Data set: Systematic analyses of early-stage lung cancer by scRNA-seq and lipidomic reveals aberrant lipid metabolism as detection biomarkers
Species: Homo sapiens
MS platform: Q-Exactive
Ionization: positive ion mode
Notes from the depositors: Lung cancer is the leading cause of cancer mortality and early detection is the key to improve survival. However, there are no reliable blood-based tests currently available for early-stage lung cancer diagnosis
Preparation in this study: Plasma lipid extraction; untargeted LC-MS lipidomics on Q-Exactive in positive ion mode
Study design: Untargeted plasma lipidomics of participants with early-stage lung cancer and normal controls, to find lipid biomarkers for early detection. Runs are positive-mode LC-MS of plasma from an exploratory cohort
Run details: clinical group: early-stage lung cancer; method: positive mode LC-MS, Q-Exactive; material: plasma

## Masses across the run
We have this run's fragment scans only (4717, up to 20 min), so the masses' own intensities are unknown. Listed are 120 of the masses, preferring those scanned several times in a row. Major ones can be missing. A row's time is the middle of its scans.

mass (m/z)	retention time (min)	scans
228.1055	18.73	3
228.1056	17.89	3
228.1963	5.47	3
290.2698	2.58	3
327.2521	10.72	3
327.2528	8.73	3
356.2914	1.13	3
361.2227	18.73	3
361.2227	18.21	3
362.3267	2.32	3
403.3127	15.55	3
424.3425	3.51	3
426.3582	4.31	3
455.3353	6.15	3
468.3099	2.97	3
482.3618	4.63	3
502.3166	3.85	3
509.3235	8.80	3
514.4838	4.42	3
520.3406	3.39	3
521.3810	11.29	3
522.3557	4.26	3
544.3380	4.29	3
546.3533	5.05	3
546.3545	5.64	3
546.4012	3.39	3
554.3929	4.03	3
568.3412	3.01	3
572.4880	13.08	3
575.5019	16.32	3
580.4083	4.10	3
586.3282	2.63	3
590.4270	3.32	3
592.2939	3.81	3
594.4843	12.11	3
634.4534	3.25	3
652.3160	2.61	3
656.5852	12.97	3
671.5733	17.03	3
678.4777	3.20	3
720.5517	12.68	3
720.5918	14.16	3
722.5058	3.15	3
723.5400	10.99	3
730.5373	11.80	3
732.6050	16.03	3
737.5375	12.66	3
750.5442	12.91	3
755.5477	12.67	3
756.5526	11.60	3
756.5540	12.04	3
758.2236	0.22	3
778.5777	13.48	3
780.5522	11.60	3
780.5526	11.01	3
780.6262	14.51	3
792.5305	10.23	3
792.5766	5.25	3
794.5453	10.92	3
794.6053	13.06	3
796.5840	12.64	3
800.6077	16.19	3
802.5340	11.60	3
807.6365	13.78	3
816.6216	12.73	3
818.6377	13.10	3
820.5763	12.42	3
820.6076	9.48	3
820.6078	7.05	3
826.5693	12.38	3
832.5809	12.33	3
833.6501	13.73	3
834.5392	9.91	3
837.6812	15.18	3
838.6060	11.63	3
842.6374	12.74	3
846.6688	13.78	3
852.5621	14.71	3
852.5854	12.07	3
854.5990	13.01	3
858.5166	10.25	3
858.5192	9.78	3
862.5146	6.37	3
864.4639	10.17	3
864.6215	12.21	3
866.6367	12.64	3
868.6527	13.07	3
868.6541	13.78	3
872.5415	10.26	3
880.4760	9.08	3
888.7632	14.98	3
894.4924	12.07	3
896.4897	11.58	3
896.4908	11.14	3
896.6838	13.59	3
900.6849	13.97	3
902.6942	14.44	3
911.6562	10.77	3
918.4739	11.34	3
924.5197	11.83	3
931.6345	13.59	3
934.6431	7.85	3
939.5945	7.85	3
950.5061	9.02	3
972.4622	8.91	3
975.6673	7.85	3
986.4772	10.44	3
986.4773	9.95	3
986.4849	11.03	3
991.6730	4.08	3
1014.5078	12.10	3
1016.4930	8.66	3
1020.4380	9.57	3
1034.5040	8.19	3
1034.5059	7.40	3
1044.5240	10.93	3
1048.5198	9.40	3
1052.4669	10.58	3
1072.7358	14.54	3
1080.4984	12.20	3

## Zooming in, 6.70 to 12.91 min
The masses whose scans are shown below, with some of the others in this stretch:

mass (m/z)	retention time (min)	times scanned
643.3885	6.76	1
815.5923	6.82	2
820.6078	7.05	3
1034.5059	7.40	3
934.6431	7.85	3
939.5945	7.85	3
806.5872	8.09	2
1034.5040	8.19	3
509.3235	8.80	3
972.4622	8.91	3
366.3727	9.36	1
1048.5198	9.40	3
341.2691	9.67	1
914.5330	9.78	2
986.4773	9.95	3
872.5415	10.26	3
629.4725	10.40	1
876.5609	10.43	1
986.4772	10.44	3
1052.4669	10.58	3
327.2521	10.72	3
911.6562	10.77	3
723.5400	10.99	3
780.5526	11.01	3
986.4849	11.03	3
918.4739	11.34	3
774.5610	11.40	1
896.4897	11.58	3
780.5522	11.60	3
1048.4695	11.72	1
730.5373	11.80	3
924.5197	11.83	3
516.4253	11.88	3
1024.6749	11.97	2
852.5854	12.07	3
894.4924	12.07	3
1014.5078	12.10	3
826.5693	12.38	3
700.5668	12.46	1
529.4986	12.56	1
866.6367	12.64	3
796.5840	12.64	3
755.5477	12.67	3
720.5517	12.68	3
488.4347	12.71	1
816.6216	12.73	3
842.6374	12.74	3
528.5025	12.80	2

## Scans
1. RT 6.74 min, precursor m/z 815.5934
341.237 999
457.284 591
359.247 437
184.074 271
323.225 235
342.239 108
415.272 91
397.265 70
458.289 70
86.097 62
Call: Ion formula probably C44H84N2O9P+. Another ion of the same compound would help confirm this. Confidence 0.55.

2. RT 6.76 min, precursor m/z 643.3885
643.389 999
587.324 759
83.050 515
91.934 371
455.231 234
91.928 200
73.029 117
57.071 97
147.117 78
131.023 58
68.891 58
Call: Low-mass fragments fit 147.117 C11H15+, 83.050 C5H7O+, 73.029 C3H5O2+, 57.071 C4H9+.

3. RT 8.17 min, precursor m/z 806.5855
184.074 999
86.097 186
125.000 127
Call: A weak lead: PC 35:1;O2, C43H84NO10P, [M+H]+. Confidence 0.57.

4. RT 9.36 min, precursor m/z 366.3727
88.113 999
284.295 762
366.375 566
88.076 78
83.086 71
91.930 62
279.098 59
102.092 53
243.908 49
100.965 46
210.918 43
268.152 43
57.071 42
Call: Ion C24H48NO+, likely [M+H]+ of C24H47NO; structure open. Confidence 0.73.

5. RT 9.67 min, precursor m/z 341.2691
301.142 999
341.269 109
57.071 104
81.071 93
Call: Ion formula probably C20H37O4+. The call may need more than this one scan. Much of the strong signal is not assigned to this ion.

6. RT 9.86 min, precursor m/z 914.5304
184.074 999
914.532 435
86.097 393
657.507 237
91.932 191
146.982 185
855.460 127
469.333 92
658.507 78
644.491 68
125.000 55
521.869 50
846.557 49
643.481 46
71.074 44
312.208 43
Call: Precursor loses C3H9N to 855.460. Low-mass fragments fit 86.097 C5H12N+.

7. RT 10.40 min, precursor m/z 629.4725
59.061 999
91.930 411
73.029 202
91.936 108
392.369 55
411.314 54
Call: Low-mass fragments fit 73.029 C3H5O2+, 59.061 C2H7N2+.

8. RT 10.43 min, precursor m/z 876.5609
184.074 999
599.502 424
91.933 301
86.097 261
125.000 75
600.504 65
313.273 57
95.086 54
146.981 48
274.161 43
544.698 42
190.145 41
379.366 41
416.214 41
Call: Ion formula probably C45H83NO13P+. Another ion of the same compound would help confirm this. Confidence 0.66.

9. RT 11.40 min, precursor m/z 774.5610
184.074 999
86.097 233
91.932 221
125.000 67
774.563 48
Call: Ion C42H81NO9P+, likely [M+H]+ of C42H80NO9P; structure open. Confidence 0.84. Likely class: Glycerophospholipids.

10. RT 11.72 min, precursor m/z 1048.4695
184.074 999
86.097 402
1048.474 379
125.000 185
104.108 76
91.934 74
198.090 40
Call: Low-mass fragments fit 104.108 C5H14NO+, 86.097 C5H12N+.

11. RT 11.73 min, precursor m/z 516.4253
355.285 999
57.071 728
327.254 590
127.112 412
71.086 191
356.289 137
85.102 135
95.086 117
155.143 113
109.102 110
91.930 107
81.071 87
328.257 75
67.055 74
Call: Ion C29H58NO6+, likely [M+NH4]+ of C29H54O6; structure open. Confidence 0.97. Likely class: Glycerolipids.

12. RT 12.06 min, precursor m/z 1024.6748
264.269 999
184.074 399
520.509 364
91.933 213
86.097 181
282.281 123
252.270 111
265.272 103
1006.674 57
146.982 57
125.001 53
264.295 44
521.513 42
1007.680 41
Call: Low-mass fragments fit 86.097 C5H12N+. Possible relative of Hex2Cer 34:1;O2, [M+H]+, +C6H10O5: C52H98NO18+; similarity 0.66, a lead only.

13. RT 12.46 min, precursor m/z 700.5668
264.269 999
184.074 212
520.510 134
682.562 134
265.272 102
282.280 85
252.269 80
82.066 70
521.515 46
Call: Precursor loses H2O to 682.562. Probably HexCer 34:1;O2, C40H77NO8, as [M+H]+. Confidence 0.73.

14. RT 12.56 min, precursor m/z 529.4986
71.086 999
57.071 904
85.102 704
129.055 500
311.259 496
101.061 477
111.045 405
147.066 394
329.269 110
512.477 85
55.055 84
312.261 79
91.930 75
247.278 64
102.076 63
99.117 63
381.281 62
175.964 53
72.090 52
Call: Ion C32H66NO4+, likely [M+NH4]+ of C32H62O4; structure open. The selected precursor is its M+1 isotope peak. Confidence 0.73.

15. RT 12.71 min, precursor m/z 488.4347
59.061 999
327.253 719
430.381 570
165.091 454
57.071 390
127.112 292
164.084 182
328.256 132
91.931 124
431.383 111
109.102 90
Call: Low-mass fragments fit 109.102 C8H13+, 59.061 C2H7N2+, 57.071 C4H9+.

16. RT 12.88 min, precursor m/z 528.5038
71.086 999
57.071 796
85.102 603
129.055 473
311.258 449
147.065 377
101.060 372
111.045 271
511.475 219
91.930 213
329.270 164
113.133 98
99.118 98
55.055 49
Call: Peaks explained: 129.055 C6H9O3+, 85.102 C6H13+, 71.086 C5H11+, 57.071 C4H9+. Ion C32H66NO4+, likely [M+NH4]+ of C32H62O4; structure open. Confidence 0.87. Likely class: Fatty Acyls.
Ranked candidates for C32H62O4 [M+NH4]+:
  bis(11-methyldodecyl) hexanedioate, CC(C)CCCCCCCCCCOC(=O)CCCCC(=O)OCCCCCCCCCCC(C)C 16%
  ditridecyl hexanedioate, CCCCCCCCCCCCCOC(=O)CCCCC(=O)OCCCCCCCCCCCCC 12%
  other 72%

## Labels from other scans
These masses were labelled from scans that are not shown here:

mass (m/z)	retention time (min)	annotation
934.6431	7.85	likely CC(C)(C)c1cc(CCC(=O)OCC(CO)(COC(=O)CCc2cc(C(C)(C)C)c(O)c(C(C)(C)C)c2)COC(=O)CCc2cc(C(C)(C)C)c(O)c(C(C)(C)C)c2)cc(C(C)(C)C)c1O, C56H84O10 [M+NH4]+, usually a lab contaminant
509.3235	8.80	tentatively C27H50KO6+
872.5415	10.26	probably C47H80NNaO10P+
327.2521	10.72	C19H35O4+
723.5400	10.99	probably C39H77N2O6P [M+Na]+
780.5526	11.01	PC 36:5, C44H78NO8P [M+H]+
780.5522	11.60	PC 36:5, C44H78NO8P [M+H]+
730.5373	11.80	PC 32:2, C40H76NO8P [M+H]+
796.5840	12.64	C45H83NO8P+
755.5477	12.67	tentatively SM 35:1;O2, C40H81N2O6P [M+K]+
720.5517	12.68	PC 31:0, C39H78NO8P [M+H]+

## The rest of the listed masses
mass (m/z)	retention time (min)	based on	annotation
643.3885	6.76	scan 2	unassigned
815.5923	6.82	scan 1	tentatively C44H84N2O9P+
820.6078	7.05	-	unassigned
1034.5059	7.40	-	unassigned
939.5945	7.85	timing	probably [M+Na]+ of the molecule that gives 934.6431 (C56H84O10), usually a lab contaminant
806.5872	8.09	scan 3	tentatively PC 35:1;O2, C43H84NO10P [M+H]+
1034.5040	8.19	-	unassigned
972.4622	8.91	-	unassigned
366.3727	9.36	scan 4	probably C24H47NO [M+H]+
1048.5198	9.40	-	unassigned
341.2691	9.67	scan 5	tentatively C20H37O4+ (the spectrum may be mixed)
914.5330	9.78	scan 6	unassigned
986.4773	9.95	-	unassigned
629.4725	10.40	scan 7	unassigned
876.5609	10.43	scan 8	tentatively C45H83NO13P+
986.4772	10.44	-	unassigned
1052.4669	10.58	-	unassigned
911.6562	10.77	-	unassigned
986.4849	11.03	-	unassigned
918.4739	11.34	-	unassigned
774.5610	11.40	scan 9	probably C42H80NO9P [M+H]+
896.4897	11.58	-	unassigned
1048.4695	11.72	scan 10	unassigned
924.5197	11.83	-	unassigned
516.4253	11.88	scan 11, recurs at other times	probably C29H54O6 [M+NH4]+ (perhaps background, or a peak's tail)
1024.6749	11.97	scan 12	unassigned
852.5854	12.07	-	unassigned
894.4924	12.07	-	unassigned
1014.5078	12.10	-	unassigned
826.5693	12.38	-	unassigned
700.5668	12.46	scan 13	likely HexCer 34:1;O2, C40H77NO8 [M+H]+
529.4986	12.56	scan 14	perhaps an isotope peak of C32H66NO4+
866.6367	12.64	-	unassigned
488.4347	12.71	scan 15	unassigned
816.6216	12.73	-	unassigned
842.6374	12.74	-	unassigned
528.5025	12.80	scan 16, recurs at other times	probably C32H62O4 [M+NH4]+ (perhaps background, or a peak's tail)

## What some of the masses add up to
- At 7.85 min, 2 masses probably come from one molecule, likely CC(C)(C)c1cc(CCC(=O)OCC(CO)(COC(=O)CCc2cc(C(C)(C)C)c(O)c(C(C)(C)C)c2)COC(=O)CCc2cc(C(C)(C)C)c(O)c(C(C)(C)C)c2)cc(C(C)(C)C)c1O (C56H84O10), usually a lab contaminant: 934.6431 [M+NH4]+ and 939.5945 [M+Na]+.